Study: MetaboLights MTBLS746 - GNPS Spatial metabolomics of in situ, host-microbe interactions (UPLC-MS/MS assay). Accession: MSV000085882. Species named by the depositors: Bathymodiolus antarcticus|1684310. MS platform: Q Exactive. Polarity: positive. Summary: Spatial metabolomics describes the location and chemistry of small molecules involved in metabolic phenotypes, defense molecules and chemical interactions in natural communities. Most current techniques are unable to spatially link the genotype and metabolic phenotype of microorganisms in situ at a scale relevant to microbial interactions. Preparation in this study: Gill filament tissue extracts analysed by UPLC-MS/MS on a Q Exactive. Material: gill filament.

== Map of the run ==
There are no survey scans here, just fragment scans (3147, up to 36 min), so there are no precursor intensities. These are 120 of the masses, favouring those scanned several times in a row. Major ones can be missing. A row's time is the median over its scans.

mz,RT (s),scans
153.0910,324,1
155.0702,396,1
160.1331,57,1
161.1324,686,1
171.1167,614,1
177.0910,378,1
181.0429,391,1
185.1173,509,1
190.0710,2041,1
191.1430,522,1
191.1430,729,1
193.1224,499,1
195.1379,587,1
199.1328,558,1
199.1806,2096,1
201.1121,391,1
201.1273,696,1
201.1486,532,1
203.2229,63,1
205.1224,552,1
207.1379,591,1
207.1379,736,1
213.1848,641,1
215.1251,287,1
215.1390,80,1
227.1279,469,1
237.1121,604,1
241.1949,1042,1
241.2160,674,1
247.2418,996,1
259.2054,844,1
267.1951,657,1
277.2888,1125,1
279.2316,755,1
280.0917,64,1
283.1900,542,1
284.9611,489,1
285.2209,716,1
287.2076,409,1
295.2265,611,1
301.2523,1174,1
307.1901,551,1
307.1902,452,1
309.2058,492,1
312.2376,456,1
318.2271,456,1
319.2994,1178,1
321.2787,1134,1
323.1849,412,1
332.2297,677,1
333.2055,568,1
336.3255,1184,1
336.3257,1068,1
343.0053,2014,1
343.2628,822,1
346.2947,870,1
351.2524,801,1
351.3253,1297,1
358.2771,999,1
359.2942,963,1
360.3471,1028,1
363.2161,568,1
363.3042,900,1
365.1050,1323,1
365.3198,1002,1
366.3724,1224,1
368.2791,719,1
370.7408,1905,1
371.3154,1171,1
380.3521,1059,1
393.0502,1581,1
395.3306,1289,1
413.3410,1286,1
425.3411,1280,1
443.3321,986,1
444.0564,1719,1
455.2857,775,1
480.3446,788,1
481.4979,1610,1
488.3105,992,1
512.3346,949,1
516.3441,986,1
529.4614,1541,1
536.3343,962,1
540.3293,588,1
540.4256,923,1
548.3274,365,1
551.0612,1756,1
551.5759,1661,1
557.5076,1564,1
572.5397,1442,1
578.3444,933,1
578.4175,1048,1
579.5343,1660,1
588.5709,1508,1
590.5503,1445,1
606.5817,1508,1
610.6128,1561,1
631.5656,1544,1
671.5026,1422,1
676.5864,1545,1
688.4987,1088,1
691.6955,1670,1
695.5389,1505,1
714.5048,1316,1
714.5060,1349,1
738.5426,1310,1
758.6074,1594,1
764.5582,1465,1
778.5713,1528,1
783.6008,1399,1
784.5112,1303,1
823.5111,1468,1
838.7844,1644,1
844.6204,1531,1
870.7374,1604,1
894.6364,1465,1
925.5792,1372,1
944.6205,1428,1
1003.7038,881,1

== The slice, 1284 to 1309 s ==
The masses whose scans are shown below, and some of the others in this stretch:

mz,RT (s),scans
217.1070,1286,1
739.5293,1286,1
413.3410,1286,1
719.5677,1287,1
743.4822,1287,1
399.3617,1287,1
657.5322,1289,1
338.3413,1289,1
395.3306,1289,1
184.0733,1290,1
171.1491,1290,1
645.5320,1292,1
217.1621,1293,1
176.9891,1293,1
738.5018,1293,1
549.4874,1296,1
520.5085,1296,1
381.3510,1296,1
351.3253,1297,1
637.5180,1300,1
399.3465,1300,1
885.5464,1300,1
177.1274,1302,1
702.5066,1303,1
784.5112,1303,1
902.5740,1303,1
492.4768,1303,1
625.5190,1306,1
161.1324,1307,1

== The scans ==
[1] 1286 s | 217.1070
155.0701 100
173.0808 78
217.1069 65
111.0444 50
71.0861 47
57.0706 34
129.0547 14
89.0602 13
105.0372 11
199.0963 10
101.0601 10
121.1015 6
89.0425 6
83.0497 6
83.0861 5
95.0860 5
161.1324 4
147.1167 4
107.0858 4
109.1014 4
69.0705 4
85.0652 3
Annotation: Ion formula C10H17O5+; adduct and structure open. This scan alone may not settle the call. Estimated probability 0.97.
Peak assignments: 217.1069 = C10H17O5+ precursor; 199.0963 = C10H15O4+; 173.0808 = C8H13O4+; 155.0701 = C8H11O3+; 129.0547 = C6H9O3+; 111.0444 = C6H7O2+; 107.0858 = C8H11+; 101.0601 = C5H9O2+; 95.0860 = C7H11+; 89.0602 = C4H9O2+; 83.0861 = C6H11+; 83.0497 = C5H7O+; 71.0861 = C5H11+; 57.0706 = C4H9+

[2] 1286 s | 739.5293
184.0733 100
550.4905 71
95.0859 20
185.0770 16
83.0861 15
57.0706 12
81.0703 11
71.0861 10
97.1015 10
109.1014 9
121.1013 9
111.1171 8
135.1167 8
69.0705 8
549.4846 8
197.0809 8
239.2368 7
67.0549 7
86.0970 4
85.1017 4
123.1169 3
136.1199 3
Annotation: By mass alone: 135.1167 C10H15+, 111.1171 C8H15+, 109.1014 C8H13+, 97.1015 C7H13+, 95.0859 C7H11+, 83.0861 C6H11+, 81.0703 C6H9+, 71.0861 C5H11+, 69.0705 C5H9+, 67.0549 C5H7+.

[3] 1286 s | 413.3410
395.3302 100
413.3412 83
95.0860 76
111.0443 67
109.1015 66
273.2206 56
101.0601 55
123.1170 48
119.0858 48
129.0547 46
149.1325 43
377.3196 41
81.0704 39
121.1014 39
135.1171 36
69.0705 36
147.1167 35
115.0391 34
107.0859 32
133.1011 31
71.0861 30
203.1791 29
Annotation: Likely formula C28H44O2 ([M+H]+, ion C28H45O2+). Estimated probability 0.81.
Peak assignments: 413.3412 = C28H45O2+ precursor; 203.1791 = C15H23+; 149.1325 = C11H17+; 147.1167 = C11H15+; 135.1171 = C10H15+; 133.1011 = C10H13+; 123.1170 = C9H15+; 119.0858 = C9H11+; 111.0443 = C6H7O2+; 109.1015 = C8H13+; 107.0859 = C8H11+; 101.0601 = C5H9O2+; 95.0860 = C7H11+; 81.0704 = C6H9+; 71.0861 = C5H11+; 69.0705 = C5H9+

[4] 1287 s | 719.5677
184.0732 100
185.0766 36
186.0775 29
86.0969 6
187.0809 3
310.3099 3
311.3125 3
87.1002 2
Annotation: Likely formula C39H79N2O7P ([M+H]+, ion C39H80N2O7P+). Estimated probability 0.88.
Peak assignments: 184.0732 = C5H15NO4P+; 86.0969 = C5H12N+

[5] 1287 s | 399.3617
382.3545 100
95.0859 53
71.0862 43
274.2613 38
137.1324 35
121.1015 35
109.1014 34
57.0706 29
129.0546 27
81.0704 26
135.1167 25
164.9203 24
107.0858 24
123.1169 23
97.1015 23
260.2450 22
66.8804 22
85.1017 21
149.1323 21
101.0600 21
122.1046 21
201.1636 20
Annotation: Likely formula C28H46O ([M+H]+, ion C28H47O+). Estimated probability 0.71. Likely class: Steroids and steroid derivatives.
Structure candidates for C28H46O [M+H]+, most likely first: 22-Dihydroergocalciferol, C=C1CCC(O)CC1=CC=C1CCCC2(C)C1CCC2C(C)CCC(C)C(C)C, p=14%; 24-Methylenecholesterol, C=C(CCC(C)C1CCC2C3CC=C4CC(O)CCC4(C)C3CCC12C)C(C)C, p=14%; CCC(C=CC(C)C1CCC2C3CC=C4CC(O)CCC4(C)C3CCC12C)CC, p=7%; Brassicasterol, CC(C)C(C)C=CC(C)C1CCC2C3CC=C4CC(O)CCC4(C)C3CCC12C, p=5%; CC(C)C=CC(C)C(C)C1CCC2C3CC=C4CC(O)CCC4(C)C3CCC12C, p=4%; something else, p=56%
Peak assignments: 201.1636 = C15H21+; 149.1323 = C11H17+; 137.1324 = C10H17+; 135.1167 = C10H15+; 123.1169 = C9H15+; 109.1014 = C8H13+; 107.0858 = C8H11+; 97.1015 = C7H13+; 95.0859 = C7H11+; 85.1017 = C6H13+; 81.0704 = C6H9+; 71.0862 = C5H11+; 57.0706 = C4H9+

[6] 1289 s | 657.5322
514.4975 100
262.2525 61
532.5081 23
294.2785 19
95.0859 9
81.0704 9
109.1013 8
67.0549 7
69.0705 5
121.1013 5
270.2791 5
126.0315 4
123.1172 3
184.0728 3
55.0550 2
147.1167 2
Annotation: Tentative composition C37H74N2O5P+.

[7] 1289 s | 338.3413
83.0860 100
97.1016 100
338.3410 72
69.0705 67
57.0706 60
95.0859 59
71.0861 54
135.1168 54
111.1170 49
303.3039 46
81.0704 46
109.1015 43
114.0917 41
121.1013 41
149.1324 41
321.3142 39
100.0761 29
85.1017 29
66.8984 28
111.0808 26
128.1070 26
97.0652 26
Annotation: Likely formula C22H43NO ([M+H]+, ion C22H44NO+). Estimated probability 0.95. Likely class: Fatty Acyls.
Peak assignments: 338.3410 = C22H44NO+ precursor; 149.1324 = C11H17+; 135.1168 = C10H15+; 128.1070 = C7H14NO+; 114.0917 = C6H12NO+; 111.1170 = C8H15+; 111.0808 = C7H11O+; 109.1015 = C8H13+; 100.0761 = C5H10NO+; 97.1016 = C7H13+; 97.0652 = C6H9O+; 95.0859 = C7H11+; 85.1017 = C6H13+; 83.0860 = C6H11+; 81.0704 = C6H9+; 71.0861 = C5H11+; 69.0705 = C5H9+; 57.0706 = C4H9+

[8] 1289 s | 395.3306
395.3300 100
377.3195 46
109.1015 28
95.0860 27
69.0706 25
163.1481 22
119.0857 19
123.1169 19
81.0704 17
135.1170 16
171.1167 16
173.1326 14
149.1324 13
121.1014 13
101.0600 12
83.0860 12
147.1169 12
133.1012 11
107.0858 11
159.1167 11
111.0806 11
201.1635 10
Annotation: Elutes with scan 3, and the two masses fit one molecule, C28H44O2, as [M+H]+ there and [M+H-H2O]+ here. That would make the ion C28H43O+.
Peak assignments: 395.3300 = C28H43O+ precursor; 201.1635 = C15H21+; 173.1326 = C13H17+; 171.1167 = C13H15+; 163.1481 = C12H19+; 159.1167 = C12H15+; 149.1324 = C11H17+; 147.1169 = C11H15+; 135.1170 = C10H15+; 133.1012 = C10H13+; 123.1169 = C9H15+; 119.0857 = C9H11+; 111.0806 = C7H11O+; 109.1015 = C8H13+; 107.0858 = C8H11+; 95.0860 = C7H11+; 83.0860 = C6H11+; 81.0704 = C6H9+; 69.0706 = C5H9+

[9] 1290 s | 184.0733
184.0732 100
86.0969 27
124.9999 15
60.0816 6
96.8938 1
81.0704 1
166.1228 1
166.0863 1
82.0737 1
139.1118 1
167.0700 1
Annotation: Ion formula C5H15NO4P+; adduct and structure open. Estimated probability 1.00.
Structure candidates for C5H14NO4P [M]+, most likely first: Phosphocholine, C[N+](C)(C)CCOP(=O)([O-])O, p=48%; something else, p=52%
Peak assignments: 184.0732 = C5H15NO4P+ precursor; 124.9999 = C2H6O4P+; 86.0969 = C5H12N+; 60.0816 = C3H10N+

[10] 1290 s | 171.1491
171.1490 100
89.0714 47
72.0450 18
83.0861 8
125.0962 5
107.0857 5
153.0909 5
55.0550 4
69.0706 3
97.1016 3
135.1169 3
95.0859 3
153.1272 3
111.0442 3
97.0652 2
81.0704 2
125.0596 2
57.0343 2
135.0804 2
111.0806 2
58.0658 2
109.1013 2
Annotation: Tentatively 3-Cyclohexyl-1,1-dimethylurea, CN(C)C(=O)NC1CCCCC1 or a related isomer (C9H18N2O, [M+H]+). Estimated probability 0.53.
Structure candidates for C9H18N2O [M+H]+, most likely first: 3-Cyclohexyl-1,1-dimethylurea, CN(C)C(=O)NC1CCCCC1, p=31%; something else, p=69%
Peak assignments: 171.1490 = C9H19N2O+ precursor; 125.0962 = C8H13O+; 111.0806 = C7H11O+; 107.0857 = C8H11+; 97.1016 = C7H13+; 97.0652 = C6H9O+; 95.0859 = C7H11+; 89.0714 = C3H9N2O+; 83.0861 = C6H11+; 81.0704 = C6H9+; 72.0450 = C3H6NO+; 69.0706 = C5H9+; 58.0658 = C3H8N+; 57.0343 = C3H5O+; 55.0550 = C4H7+

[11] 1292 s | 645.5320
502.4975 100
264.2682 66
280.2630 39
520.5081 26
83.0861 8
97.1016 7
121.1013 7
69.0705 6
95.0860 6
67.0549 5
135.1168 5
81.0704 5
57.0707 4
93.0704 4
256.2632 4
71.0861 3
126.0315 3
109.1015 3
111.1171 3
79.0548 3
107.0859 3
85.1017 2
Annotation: Ion formula C36H74N2O5P+; adduct and structure open.

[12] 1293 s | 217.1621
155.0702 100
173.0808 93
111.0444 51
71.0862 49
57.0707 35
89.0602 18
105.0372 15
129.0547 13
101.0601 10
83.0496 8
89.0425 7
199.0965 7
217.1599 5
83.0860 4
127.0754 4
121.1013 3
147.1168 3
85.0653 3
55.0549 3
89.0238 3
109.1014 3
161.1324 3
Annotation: By mass alone: 71.0862 C5H11+.

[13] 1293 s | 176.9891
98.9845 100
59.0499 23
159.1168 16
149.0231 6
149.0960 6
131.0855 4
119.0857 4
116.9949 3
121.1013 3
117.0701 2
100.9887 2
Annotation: Unknown.

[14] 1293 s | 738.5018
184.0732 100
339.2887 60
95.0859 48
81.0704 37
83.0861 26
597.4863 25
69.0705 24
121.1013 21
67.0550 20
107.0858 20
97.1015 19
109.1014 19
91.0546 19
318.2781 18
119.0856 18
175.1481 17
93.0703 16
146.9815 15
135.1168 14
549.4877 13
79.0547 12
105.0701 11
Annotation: Mass differences fit C2H8NO4P to 597.4863. By mass alone: 135.1168 C10H15+, 119.0856 C9H11+, 109.1014 C8H13+, 107.0858 C8H11+, 105.0701 C8H9+, 97.1015 C7H13+, 95.0859 C7H11+, 93.0703 C7H9+, 91.0546 C7H7+, 83.0861 C6H11+, 81.0704 C6H9+, 79.0547 C6H7+, 69.0705 C5H9+. Possible markers: 91.0546 (benzyl or tropylium).

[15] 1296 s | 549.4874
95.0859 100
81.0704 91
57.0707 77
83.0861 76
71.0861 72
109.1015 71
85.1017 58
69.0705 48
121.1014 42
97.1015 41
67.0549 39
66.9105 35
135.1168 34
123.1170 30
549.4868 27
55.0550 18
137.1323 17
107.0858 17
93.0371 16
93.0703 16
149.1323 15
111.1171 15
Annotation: Likely formula C35H66O5 ([M+H-H2O]+, ion C35H65O4+). Estimated probability 0.96. Likely class: Glycerolipids.
Peak assignments: 549.4868 = C35H65O4+ precursor; 149.1323 = C11H17+; 137.1323 = C10H17+; 135.1168 = C10H15+; 123.1170 = C9H15+; 111.1171 = C8H15+; 109.1015 = C8H13+; 107.0858 = C8H11+; 97.1015 = C7H13+; 95.0859 = C7H11+; 93.0703 = C7H9+; 85.1017 = C6H13+; 83.0861 = C6H11+; 81.0704 = C6H9+; 71.0861 = C5H11+; 69.0705 = C5H9+; 67.0549 = C5H7+; 57.0707 = C4H9+; 55.0550 = C4H7+

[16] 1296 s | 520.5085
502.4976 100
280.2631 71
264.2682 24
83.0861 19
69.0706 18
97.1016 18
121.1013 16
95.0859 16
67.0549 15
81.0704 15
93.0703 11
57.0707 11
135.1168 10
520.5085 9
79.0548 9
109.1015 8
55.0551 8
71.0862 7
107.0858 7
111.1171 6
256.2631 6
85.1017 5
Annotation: Ion formula C34H66NO2+; adduct and structure open.

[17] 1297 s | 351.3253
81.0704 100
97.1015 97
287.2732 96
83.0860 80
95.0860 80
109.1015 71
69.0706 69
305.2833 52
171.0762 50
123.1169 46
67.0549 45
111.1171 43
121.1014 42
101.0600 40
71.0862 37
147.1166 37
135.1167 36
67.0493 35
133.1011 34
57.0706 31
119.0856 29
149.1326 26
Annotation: Ion formula C23H43O2+; adduct and structure open. Estimated probability 0.98.
Peak assignments: 287.2732 = C21H35+; 149.1326 = C11H17+; 147.1166 = C11H15+; 135.1167 = C10H15+; 133.1011 = C10H13+; 123.1169 = C9H15+; 119.0856 = C9H11+; 111.1171 = C8H15+; 109.1015 = C8H13+; 101.0600 = C5H9O2+; 97.1015 = C7H13+; 95.0860 = C7H11+; 83.0860 = C6H11+; 81.0704 = C6H9+; 71.0862 = C5H11+; 69.0706 = C5H9+; 67.0549 = C5H7+; 57.0706 = C4H9+

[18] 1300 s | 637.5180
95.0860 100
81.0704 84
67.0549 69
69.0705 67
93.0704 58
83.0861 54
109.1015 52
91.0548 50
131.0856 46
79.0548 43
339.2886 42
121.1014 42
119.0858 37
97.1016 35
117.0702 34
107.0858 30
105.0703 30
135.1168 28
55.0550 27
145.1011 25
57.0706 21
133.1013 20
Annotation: Tentative composition C42H69O4+.
Peak assignments: 145.1011 = C11H13+; 135.1168 = C10H15+; 133.1013 = C10H13+; 131.0856 = C10H11+; 119.0858 = C9H11+; 117.0702 = C9H9+; 109.1015 = C8H13+; 107.0858 = C8H11+; 105.0703 = C8H9+; 97.1016 = C7H13+; 95.0860 = C7H11+; 93.0704 = C7H9+; 91.0548 = C7H7+; 83.0861 = C6H11+; 81.0704 = C6H9+; 79.0548 = C6H7+; 69.0705 = C5H9+; 67.0549 = C5H7+; 57.0706 = C4H9+; 55.0550 = C4H7+

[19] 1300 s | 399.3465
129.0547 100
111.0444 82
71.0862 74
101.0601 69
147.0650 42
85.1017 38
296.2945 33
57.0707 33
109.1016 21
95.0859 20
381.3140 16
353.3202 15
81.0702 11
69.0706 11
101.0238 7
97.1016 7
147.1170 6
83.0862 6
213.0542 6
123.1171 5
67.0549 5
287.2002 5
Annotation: Likely formula C24H46O4 ([M+H]+, ion C24H47O4+). Estimated probability 0.96. Likely class: Fatty Acyls.
Structure candidates for C24H46O4 [M+H]+, most likely first: bis(7-methyloctyl) hexanedioate, CC(C)CCCCCCOC(=O)CCCCC(=O)OCCCCCCC(C)C, p=16%; dinonyl hexanedioate, CCCCCCCCCOC(=O)CCCCC(=O)OCCCCCCCCC, p=3%; something else, p=81%
Peak assignments: 147.1170 = C11H15+; 147.0650 = C6H11O4+; 129.0547 = C6H9O3+; 123.1171 = C9H15+; 111.0444 = C6H7O2+; 109.1016 = C8H13+; 101.0601 = C5H9O2+; 101.0238 = C4H5O3+; 97.1016 = C7H13+; 95.0859 = C7H11+; 85.1017 = C6H13+; 83.0862 = C6H11+; 81.0702 = C6H9+; 71.0862 = C5H11+; 69.0706 = C5H9+; 67.0549 = C5H7+; 57.0707 = C4H9+

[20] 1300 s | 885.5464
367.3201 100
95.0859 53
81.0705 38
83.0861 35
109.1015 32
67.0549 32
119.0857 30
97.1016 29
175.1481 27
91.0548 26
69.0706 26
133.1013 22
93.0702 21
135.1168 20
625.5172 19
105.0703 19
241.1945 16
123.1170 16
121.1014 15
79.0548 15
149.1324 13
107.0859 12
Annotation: Tentative composition C47H82O13P+. Estimated probability 0.87.
Peak assignments: 625.5172 = C34H74O7P+; 175.1481 = C13H19+; 149.1324 = C11H17+; 135.1168 = C10H15+; 133.1013 = C10H13+; 123.1170 = C9H15+; 119.0857 = C9H11+; 109.1015 = C8H13+; 107.0859 = C8H11+; 105.0703 = C8H9+; 97.1016 = C7H13+; 95.0859 = C7H11+; 93.0702 = C7H9+; 91.0548 = C7H7+; 83.0861 = C6H11+; 81.0705 = C6H9+; 79.0548 = C6H7+; 69.0706 = C5H9+; 67.0549 = C5H7+

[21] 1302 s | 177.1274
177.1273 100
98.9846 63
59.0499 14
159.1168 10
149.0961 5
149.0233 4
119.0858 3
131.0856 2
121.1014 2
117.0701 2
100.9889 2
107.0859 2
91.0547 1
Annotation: Ion formula C12H17O+; adduct and structure open.

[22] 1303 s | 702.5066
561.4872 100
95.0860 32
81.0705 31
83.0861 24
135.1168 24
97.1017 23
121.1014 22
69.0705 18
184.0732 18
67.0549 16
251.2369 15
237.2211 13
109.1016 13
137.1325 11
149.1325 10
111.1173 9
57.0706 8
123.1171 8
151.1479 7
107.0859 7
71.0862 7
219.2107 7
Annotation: Ion formula C38H73NO8P+; adduct and structure open. Estimated probability 1.00. Likely class: Glycerophospholipids.
Peak assignments: 251.2369 = C17H31O+; 237.2211 = C16H29O+; 219.2107 = C16H27+; 184.0732 = C5H15NO4P+; 151.1479 = C11H19+; 149.1325 = C11H17+; 137.1325 = C10H17+; 135.1168 = C10H15+; 123.1171 = C9H15+; 111.1173 = C8H15+; 109.1016 = C8H13+; 107.0859 = C8H11+; 97.1017 = C7H13+; 95.0860 = C7H11+; 83.0861 = C6H11+; 81.0705 = C6H9+; 71.0862 = C5H11+; 69.0705 = C5H9+; 67.0549 = C5H7+; 57.0706 = C4H9+

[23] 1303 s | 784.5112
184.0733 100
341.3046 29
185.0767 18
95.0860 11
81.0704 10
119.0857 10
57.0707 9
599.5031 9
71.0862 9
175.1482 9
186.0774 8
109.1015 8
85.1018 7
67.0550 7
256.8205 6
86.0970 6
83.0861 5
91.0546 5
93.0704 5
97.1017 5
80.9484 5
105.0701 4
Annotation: Likely formula C42H74NO10P ([M+H]+, ion C42H75NO10P+). Estimated probability 0.98. Likely class: Glycerophospholipids.
Peak assignments: 599.5031 = C39H67O4+; 184.0733 = C5H15NO4P+; 175.1482 = C13H19+; 119.0857 = C9H11+; 109.1015 = C8H13+; 105.0701 = C8H9+; 97.1017 = C7H13+; 95.0860 = C7H11+; 93.0704 = C7H9+; 91.0546 = C7H7+; 86.0970 = C5H12N+; 85.1018 = C6H13+; 83.0861 = C6H11+; 81.0704 = C6H9+; 71.0862 = C5H11+; 67.0550 = C5H7+; 57.0707 = C4H9+

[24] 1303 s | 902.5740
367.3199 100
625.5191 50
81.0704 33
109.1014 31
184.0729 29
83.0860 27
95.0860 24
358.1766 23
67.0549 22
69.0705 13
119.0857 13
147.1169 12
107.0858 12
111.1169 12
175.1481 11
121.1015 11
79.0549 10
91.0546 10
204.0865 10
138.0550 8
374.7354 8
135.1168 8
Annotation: PI 38:5, C47H81O13P, [M+NH4]+; phosphatidylinositol by its class-specific fragments. Only the total of carbons and double bonds is known.
Peak assignments: 204.0865 = C8H14NO5+; 175.1481 = C13H19+; 147.1169 = C11H15+; 138.0550 = C7H8NO2+; 135.1168 = C10H15+; 119.0857 = C9H11+; 111.1169 = C8H15+; 109.1014 = C8H13+; 107.0858 = C8H11+; 95.0860 = C7H11+; 91.0546 = C7H7+; 83.0860 = C6H11+; 81.0704 = C6H9+; 79.0549 = C6H7+; 69.0705 = C5H9+; 67.0549 = C5H7+

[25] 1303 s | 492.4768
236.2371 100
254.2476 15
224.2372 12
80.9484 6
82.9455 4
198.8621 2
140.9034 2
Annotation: Tentatively the lipid Cer 32:1;O2 (C32H63NO3, [M+H-H2O]+). Estimated probability 0.65.
Peak assignments: 254.2476 = C16H32NO+; 236.2371 = C16H30N+; 224.2372 = C15H30N+

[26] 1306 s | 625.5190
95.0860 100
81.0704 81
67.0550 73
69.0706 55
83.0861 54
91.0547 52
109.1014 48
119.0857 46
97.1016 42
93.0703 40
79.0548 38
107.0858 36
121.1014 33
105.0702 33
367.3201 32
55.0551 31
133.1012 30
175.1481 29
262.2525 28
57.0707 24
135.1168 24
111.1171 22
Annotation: Ion formula C41H69O4+; adduct and structure open. Estimated probability 0.99. Likely class: Glycerolipids.
Peak assignments: 175.1481 = C13H19+; 135.1168 = C10H15+; 133.1012 = C10H13+; 119.0857 = C9H11+; 111.1171 = C8H15+; 109.1014 = C8H13+; 107.0858 = C8H11+; 105.0702 = C8H9+; 97.1016 = C7H13+; 95.0860 = C7H11+; 93.0703 = C7H9+; 91.0547 = C7H7+; 83.0861 = C6H11+; 81.0704 = C6H9+; 79.0548 = C6H7+; 69.0706 = C5H9+; 67.0550 = C5H7+; 57.0707 = C4H9+; 55.0551 = C4H7+

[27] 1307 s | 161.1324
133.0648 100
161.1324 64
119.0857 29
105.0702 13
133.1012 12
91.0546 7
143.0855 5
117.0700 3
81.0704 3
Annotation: Ion formula C12H17+; adduct and structure open.

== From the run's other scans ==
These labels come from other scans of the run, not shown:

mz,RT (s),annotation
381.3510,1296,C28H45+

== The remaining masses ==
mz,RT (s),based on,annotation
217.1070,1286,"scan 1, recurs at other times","probably C10H17O5+ (perhaps background, or a peak's tail)"
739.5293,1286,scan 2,no label
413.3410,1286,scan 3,probably C28H44O2 [M+H]+
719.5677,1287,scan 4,probably C39H79N2O7P [M+H]+
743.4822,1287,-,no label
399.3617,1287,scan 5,probably C28H46O [M+H]+
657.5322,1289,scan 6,tentatively C37H74N2O5P+
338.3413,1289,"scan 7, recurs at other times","probably C22H43NO [M+H]+ (perhaps background, or a peak's tail)"
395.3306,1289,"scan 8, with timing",probably [M+H-H2O]+ of the molecule that gives 413.3410 (C28H44O2)
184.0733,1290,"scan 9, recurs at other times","C5H15NO4P+ (perhaps background, or a peak's tail)"
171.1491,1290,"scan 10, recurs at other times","tentatively 3-Cyclohexyl-1,1-dimethylurea or an isomer, C9H18N2O [M+H]+ (perhaps background, or a peak's tail)"
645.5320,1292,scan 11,probably C36H74N2O5P+
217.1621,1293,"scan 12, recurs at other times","no label (perhaps background, or a peak's tail)"
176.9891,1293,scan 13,no label
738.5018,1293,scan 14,no label
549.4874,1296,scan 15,probably C35H66O5 [M+H-H2O]+
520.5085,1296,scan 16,probably C34H66NO2+
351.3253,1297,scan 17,C23H43O2+
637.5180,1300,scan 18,tentatively C42H69O4+
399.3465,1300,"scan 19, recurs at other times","probably C24H46O4 [M+H]+ (perhaps background, or a peak's tail)"
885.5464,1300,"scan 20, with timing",probably [M+H]+ of the molecule that gives 902.5740 (PI 38:5)
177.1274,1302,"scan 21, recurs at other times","probably C12H17O+ (perhaps background, or a peak's tail)"
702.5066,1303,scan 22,C38H73NO8P+
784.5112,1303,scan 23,probably C42H74NO10P [M+H]+
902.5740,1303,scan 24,"PI 38:5, C47H81O13P [M+NH4]+"
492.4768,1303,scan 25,"tentatively Cer 32:1;O2, C32H63NO3 [M+H-H2O]+"
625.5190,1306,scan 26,C41H69O4+
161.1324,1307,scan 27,probably C12H17+

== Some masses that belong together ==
- At 1286 s, 2 masses probably come from one molecule, C28H44O2: 413.3410 [M+H]+ and 395.3306 [M+H-H2O]+.
- At 1303 s, 2 masses probably come from one molecule, PI 38:5 (C47H81O13P): 902.5740 [M+NH4]+ and 885.5464 [M+H]+.